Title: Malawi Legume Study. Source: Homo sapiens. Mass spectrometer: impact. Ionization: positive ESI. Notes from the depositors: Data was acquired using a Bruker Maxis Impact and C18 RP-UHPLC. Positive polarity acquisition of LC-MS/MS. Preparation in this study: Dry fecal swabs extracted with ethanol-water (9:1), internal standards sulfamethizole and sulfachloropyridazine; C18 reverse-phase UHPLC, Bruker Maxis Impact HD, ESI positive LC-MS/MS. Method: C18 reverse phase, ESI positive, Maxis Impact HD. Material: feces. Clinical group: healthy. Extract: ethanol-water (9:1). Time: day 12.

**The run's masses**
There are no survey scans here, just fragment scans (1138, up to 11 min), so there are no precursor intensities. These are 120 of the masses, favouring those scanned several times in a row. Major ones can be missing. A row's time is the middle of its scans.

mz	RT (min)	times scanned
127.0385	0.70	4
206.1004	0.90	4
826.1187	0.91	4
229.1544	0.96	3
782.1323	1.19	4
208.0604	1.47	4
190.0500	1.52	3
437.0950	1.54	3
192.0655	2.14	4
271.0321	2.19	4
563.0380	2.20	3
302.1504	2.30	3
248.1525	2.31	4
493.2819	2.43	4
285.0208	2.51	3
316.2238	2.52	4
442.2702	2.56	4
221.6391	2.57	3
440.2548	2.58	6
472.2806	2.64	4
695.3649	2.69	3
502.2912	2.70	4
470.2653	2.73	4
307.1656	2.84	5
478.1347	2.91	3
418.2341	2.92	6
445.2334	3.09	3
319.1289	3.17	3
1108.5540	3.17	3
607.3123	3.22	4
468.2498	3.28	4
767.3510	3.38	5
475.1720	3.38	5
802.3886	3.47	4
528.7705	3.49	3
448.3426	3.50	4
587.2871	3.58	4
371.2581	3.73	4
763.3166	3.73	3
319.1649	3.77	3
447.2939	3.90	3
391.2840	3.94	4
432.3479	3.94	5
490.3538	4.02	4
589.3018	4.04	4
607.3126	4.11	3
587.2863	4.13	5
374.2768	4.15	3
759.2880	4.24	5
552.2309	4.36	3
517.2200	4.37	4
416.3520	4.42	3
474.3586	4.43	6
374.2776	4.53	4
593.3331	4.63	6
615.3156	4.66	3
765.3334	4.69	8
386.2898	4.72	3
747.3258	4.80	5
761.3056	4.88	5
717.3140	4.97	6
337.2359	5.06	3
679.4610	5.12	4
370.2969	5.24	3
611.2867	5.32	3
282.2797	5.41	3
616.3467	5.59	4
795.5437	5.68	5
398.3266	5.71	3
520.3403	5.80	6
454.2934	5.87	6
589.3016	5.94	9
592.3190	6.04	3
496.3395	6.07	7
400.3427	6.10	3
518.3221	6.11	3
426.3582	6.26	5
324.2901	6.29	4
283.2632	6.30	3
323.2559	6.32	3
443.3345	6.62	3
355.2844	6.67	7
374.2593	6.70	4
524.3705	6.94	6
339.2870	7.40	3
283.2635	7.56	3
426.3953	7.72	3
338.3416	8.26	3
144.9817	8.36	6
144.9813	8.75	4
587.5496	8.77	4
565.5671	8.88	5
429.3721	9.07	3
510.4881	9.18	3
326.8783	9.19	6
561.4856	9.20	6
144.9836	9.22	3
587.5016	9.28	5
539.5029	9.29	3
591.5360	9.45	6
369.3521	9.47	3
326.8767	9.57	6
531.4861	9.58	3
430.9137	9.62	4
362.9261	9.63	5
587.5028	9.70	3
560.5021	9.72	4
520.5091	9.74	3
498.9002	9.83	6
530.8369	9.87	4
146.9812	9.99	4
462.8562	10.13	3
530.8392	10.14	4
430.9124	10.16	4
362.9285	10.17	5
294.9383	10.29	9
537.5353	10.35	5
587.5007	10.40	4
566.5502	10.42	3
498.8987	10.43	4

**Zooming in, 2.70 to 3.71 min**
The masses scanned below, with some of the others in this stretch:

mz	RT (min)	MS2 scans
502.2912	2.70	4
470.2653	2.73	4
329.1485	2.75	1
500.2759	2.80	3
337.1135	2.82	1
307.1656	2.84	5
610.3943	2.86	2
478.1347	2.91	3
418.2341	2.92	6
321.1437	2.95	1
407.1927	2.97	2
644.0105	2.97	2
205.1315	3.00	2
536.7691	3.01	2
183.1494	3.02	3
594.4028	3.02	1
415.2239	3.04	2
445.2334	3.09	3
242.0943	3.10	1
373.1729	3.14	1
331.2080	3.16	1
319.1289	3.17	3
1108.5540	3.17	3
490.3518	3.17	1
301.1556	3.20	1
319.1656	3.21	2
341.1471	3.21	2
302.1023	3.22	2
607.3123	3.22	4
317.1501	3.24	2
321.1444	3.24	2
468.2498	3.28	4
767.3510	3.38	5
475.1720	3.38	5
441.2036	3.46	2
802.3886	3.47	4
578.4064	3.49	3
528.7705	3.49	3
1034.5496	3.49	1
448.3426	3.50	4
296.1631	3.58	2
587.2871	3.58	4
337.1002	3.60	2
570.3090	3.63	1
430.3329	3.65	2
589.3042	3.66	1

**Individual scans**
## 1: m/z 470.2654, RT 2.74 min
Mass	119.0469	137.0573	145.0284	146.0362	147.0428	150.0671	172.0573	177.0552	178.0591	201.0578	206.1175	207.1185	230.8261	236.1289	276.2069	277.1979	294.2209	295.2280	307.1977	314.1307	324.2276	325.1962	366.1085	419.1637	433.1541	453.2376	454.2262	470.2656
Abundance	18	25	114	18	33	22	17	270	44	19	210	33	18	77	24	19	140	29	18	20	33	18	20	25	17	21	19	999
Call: C26H36N3O5+; most likely C26H35N3O5 as [M+H]+. No structure assigned.
Fragment ions: 470.2656 C26H36N3O5+ precursor | 453.2376 C26H33N2O5+ (NH3 lost) | 325.1962 C25H25+ | 324.2276 C17H30N3O3+ | 295.2280 C18H31O3+ | 294.2209 C21H28N+ | 276.2069 C16H26N3O+ | 236.1289 C13H18NO3+ | 206.1175 C12H16NO2+ | 177.0552 C10H9O3+ | 145.0284 C9H5O2+

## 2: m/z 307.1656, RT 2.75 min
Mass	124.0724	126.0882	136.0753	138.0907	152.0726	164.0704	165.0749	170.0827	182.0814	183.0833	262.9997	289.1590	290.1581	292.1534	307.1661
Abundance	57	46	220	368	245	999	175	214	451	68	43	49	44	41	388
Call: Composition C16H23N2O4+; not identified further.
Fragment ions: 307.1661 C16H23N2O4+ precursor | 182.0814 C9H12NO3+ | 164.0704 C9H10NO2+ | 138.0907 C8H12NO+ | 136.0753 C8H10NO+

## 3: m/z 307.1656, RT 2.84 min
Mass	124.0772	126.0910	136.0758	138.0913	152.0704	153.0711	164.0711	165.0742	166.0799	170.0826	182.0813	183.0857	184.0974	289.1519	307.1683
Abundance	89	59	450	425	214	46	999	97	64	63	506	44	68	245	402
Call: Composition C16H23N2O4+; not identified further.
Fragment ions: 307.1683 C16H23N2O4+ precursor | 289.1519 C16H21N2O3+ (H2O lost) | 184.0974 C9H14NO3+ | 182.0813 C9H12NO3+ | 164.0711 C9H10NO2+ | 152.0704 C8H10NO2+ | 138.0913 C8H12NO+ | 136.0758 C8H10NO+ | 126.0910 C7H12NO+

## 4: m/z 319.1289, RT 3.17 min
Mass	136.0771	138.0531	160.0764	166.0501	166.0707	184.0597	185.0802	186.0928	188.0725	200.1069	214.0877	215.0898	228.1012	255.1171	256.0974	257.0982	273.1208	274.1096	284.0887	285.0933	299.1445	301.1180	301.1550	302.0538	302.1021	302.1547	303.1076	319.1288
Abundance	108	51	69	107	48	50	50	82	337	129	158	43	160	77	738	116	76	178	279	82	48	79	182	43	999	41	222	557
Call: Composition C16H19N2O5+; not identified further.
Fragment ions: 319.1288 C16H19N2O5+ precursor | 302.1021 C16H16NO5+ (NH3 lost) | 301.1180 C16H17N2O4+ (H2O lost) | 273.1208 C15H17N2O3+ (CH2O2 lost) | 256.0974 C15H14NO3+ (CH5NO2 lost) | 228.1012 C14H14NO2+ (C2H5NO3 lost) | 200.1069 C13H14NO+ | 185.0802 C9H13O4+ | 184.0597 C8H10NO4+ | 166.0707 C5H12NO5+ | 166.0501 C8H8NO3+ | 160.0764 C10H10NO+

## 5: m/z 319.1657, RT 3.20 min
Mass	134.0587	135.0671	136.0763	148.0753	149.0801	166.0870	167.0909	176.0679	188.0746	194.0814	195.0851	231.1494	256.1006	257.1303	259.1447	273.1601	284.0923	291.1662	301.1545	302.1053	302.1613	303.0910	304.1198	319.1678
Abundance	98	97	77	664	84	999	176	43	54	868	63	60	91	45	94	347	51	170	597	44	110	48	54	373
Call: C17H23N2O4+; most likely C17H22N2O4 as [M+H]+. No structure assigned.
Fragment ions: 319.1678 C17H23N2O4+ precursor | 301.1545 C17H21N2O3+ (H2O lost) | 273.1601 C16H21N2O2+ (CH2O2 lost) | 259.1447 C15H19N2O2+ (C2H4O2 lost) | 231.1494 C14H19N2O+ (C3H4O3 lost) | 194.0814 C10H12NO3+ | 166.0870 C9H12NO2+ | 148.0753 C9H10NO+ | 136.0763 C8H10NO+ | 134.0587 C8H8NO+

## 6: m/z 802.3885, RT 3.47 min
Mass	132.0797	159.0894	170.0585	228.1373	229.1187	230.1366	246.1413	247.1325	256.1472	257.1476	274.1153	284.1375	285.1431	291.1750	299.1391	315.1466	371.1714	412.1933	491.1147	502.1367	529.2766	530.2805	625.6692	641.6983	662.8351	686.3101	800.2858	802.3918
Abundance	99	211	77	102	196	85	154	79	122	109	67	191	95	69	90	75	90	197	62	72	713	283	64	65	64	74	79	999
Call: C40H52N9O9+; most likely C40H51N9O9 as [M+H]+. No structure assigned. Likely class: Carboxylic acids and derivatives. This scan alone may not settle the call.
Fragment ions: 802.3918 C40H52N9O9+ precursor | 502.1367 C25H20N5O7+ | 299.1391 C17H19N2O3+ | 247.1325 C15H19O3+ | 228.1373 C15H18NO+ | 132.0797 C9H10N+
Chance of each structure for C40H51N9O9 [M+H]+: 0.14 CC(C)C(NC(=O)C(CCC(N)=O)NC(=O)C(Cc1c[nH]c2ccccc12)NC(=O)C1CCCN1C(=O)C(Cc1c[nH]c2ccccc12)NC(=O)C(N)CO)C(=O)O (in silico) | 0.86 not listed

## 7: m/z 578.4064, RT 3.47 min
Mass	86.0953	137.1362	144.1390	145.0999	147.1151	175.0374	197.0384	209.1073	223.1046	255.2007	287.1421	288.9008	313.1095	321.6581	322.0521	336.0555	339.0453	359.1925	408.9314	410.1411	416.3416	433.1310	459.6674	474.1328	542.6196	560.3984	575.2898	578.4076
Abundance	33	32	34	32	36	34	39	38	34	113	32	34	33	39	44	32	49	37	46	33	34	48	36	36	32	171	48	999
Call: Ion formula probably C33H56NO7+.

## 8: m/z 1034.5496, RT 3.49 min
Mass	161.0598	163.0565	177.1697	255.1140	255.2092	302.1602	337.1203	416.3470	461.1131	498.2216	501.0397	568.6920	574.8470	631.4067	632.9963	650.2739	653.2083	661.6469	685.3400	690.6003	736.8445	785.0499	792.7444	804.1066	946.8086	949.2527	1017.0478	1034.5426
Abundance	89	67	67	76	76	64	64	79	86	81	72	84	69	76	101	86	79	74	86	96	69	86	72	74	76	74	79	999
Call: Ion formula probably C50H84NO21+. Likely class: Steroids and steroid derivatives.
Fragment ions: 1034.5426 C50H84NO21+ precursor | 690.6003 C43H80NO5+ | 685.3400 C34H53O14+ | 653.2083 C23H41O21+ | 498.2216 C38H28N+ | 337.1203 C24H17O2+ | 302.1602 C14H24NO6+ | 255.2092 C19H27+ | 161.0598 C10H9O2+

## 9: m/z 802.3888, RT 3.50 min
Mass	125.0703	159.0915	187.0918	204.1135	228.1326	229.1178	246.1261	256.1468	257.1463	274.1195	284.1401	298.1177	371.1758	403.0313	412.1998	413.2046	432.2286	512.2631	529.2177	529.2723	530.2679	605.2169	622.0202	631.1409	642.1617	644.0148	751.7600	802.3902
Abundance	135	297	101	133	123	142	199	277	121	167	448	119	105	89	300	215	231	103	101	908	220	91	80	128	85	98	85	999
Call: C40H52N9O9+; most likely C40H51N9O9 as [M+H]+. No structure assigned. Likely class: Carboxylic acids and derivatives. This scan alone may not settle the call.
Fragment ions: 802.3902 C40H52N9O9+ precursor | 204.1135 C11H14N3O+ | 159.0915 C10H11N2+ | 125.0703 C6H9N2O+
Chance of each structure for C40H51N9O9 [M+H]+: 0.14 CC(C)C(NC(=O)C(CCC(N)=O)NC(=O)C(Cc1c[nH]c2ccccc12)NC(=O)C1CCCN1C(=O)C(Cc1c[nH]c2ccccc12)NC(=O)C(N)CO)C(=O)O (in silico) | 0.86 not listed

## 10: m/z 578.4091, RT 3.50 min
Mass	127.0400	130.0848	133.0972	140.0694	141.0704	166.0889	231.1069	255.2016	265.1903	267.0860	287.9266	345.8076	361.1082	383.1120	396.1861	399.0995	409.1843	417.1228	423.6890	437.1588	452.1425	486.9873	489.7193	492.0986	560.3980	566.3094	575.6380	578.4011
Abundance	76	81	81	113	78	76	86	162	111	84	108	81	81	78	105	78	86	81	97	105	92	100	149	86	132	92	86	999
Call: Ion formula probably C33H56NO7+. This scan alone may not settle the call.

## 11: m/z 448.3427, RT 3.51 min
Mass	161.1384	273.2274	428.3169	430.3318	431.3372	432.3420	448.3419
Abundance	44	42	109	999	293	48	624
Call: Composition C27H46NO4+; not identified further. Likely class: Steroids and steroid derivatives.
Fragment ions: 448.3419 C27H46NO4+ precursor | 430.3318 C27H44NO3+ (H2O lost)

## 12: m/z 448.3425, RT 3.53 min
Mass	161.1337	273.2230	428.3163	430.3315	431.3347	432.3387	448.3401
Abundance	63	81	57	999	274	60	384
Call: Composition C27H46NO4+; not identified further. Likely class: Steroids and steroid derivatives. This scan alone may not settle the call.
Fragment ions: 448.3401 C27H46NO4+ precursor | 430.3315 C27H44NO3+ (H2O lost) | 273.2230 C19H29O+

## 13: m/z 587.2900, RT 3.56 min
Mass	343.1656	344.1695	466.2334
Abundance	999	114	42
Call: C33H39N4O6+; most likely C33H38N4O6 as [M+H]+. No structure assigned. Likely class: Tetrapyrroles and derivatives.
Fragment ions: 343.1656 C19H23N2O4+
Chance of each structure for C33H38N4O6 [M+H]+: 0.13 C=CC1=C(C)C(Cc2[nH]c(C=C3N=C(CC4NC(=O)C(C)=C4C=C)C(C)=C3CCC(=O)O)c(CCC(=O)O)c2C)NC1=O (in silico) | 0.87 not listed

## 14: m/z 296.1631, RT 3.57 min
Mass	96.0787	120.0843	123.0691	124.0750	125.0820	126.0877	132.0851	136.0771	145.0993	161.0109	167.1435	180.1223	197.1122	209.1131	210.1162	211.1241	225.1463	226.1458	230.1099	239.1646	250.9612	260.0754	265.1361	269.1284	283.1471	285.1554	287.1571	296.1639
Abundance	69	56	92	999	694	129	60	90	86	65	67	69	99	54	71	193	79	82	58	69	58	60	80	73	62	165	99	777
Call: Ion formula probably C19H22NO2+. This scan alone may not settle the call.

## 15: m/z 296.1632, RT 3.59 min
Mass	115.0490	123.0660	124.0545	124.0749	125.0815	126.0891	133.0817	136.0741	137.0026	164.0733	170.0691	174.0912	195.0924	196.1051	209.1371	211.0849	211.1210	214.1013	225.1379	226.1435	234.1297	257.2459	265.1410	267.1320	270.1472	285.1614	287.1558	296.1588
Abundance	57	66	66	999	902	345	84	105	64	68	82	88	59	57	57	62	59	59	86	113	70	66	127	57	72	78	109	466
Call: Ion formula probably C19H22NO2+. This scan alone may not settle the call. Some main peaks are unassigned, so the spectrum may be mixed.

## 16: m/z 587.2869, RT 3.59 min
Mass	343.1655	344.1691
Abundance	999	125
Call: C33H39N4O6+; most likely C33H38N4O6 as [M+H]+. No structure assigned. Likely class: Tetrapyrroles and derivatives.
Fragment ions: 343.1655 C19H23N2O4+
Chance of each structure for C33H38N4O6 [M+H]+: 0.13 C=CC1=C(C)C(Cc2[nH]c(C=C3N=C(CC4NC(=O)C(C)=C4C=C)C(C)=C3CCC(=O)O)c(CCC(=O)O)c2C)NC1=O (in silico) | 0.87 not listed

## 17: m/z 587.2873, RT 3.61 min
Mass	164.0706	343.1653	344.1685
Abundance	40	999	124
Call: C33H39N4O6+; most likely C33H38N4O6 as [M+H]+. No structure assigned. Likely class: Tetrapyrroles and derivatives.
Fragment ions: 343.1653 C19H23N2O4+ | 164.0706 C9H10NO2+
Chance of each structure for C33H38N4O6 [M+H]+: 0.13 C=CC1=C(C)C(Cc2[nH]c(C=C3N=C(CC4NC(=O)C(C)=C4C=C)C(C)=C3CCC(=O)O)c(CCC(=O)O)c2C)NC1=O (in silico) | 0.87 not listed

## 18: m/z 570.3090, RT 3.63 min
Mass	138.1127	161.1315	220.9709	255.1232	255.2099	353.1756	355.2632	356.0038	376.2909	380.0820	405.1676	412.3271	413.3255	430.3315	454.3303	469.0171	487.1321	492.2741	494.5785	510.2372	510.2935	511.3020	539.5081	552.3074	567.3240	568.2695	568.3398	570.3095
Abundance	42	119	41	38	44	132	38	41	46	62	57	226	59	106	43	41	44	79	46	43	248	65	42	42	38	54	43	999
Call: Ion formula probably C29H48NO8S+. This scan alone may not settle the call.

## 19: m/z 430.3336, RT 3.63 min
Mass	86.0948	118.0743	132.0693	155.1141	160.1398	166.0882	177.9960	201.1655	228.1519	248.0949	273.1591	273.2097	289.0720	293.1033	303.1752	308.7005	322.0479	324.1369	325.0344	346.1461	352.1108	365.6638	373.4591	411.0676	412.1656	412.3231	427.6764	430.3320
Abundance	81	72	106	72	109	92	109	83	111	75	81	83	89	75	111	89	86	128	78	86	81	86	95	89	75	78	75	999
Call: Ion formula probably C27H44NO3+. This scan alone may not settle the call.

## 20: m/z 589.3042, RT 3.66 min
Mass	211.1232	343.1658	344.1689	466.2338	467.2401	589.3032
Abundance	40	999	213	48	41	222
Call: [M+H]+ of C33H40N4O6; best candidate, uncertain: C=CC1=C(C)C(CC2=NC(=Cc3[nH]c(CC4NC(=O)C(C)=C4CC)c(C)c3CCC(=O)O)C(CCC(=O)O)=C2C)NC1=O. Likely class: Tetrapyrroles and derivatives.
Fragment ions: 589.3032 C33H41N4O6+ precursor | 343.1658 C19H23N2O4+ | 211.1232 C14H15N2+
Chance of each structure for C33H40N4O6 [M+H]+: 0.59 C=CC1=C(C)C(CC2=NC(=Cc3[nH]c(CC4NC(=O)C(C)=C4CC)c(C)c3CCC(=O)O)C(CCC(=O)O)=C2C)NC1=O | 0.41 not listed

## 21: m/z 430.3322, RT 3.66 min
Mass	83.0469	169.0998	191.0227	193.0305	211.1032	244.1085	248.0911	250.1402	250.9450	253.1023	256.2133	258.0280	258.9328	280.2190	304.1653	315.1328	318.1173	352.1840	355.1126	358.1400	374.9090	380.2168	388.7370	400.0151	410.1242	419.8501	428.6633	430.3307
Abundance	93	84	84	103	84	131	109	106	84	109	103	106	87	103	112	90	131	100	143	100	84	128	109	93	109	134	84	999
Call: Ion formula probably C27H44NO3+. This scan alone may not settle the call.

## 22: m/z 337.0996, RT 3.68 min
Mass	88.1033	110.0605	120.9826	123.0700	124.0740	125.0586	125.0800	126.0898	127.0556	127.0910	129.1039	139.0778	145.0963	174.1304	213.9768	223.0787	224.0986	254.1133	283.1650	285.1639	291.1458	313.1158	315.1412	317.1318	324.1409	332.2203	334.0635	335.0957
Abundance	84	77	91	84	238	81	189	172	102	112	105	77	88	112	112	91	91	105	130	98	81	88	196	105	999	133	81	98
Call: Small ions: 145.0963 C6H13N2O2+, 110.0605 C6H8NO+. No formula scored well. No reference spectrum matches.

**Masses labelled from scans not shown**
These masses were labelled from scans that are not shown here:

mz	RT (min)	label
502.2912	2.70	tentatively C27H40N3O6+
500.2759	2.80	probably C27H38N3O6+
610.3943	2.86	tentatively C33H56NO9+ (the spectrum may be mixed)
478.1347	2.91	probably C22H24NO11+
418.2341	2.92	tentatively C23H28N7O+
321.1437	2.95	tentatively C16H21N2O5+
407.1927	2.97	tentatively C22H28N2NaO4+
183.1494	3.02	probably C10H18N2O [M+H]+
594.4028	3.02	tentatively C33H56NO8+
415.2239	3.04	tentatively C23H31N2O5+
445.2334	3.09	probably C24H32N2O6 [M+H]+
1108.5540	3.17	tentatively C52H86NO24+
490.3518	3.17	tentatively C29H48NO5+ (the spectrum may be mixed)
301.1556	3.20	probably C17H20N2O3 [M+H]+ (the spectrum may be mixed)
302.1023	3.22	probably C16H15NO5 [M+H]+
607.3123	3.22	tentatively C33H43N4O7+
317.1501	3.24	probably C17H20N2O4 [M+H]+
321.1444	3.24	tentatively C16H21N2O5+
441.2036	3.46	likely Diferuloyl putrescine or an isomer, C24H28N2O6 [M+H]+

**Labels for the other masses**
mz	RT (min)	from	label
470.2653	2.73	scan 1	probably C26H35N3O5 [M+H]+
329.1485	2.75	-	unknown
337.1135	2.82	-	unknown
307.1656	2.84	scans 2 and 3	C16H23N2O4+
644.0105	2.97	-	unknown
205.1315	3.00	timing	probably [M+Na]+ of the molecule that gives 183.1494 (C10H18N2O)
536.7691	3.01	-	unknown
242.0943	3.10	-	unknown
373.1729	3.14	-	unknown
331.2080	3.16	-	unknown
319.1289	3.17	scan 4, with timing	probably [M+NH4]+ of the molecule that gives 302.1023 (C16H15NO5)
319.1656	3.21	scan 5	probably C17H22N2O4 [M+H]+
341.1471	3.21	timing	probably [M+Na]+ of the molecule that gives 319.1656 (C17H22N2O4)
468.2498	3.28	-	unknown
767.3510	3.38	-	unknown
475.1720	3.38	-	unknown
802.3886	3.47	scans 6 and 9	probably C40H51N9O9 [M+H]+
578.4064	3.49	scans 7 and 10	tentatively C33H56NO7+
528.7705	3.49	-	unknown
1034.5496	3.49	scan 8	tentatively C50H84NO21+
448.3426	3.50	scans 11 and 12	C27H46NO4+
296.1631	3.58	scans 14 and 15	tentatively C19H22NO2+
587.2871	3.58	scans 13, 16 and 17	probably C33H38N4O6 [M+H]+
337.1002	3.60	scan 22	unknown
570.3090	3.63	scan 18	tentatively C29H48NO8S+
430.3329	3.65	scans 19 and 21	tentatively C27H44NO3+
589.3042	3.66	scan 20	tentatively C=CC1=C(C)C(CC2=NC(=Cc3[nH]c(CC4NC(=O)C(C)=C4CC)c(C)c3CCC(=O)O)C(CCC(=O)O)=C2C)NC1=O, C33H40N4O6 [M+H]+

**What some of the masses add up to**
- At 3.02 min, 2 masses probably come from one molecule, C10H18N2O: 183.1494 [M+H]+ and 205.1315 [M+Na]+.
- At 3.21 min, 2 masses probably come from one molecule, C17H22N2O4: 319.1656 [M+H]+ and 341.1471 [M+Na]+.
- At 3.22 min, 2 masses probably come from one molecule, C16H15NO5: 302.1023 [M+H]+ and 319.1289 [M+NH4]+.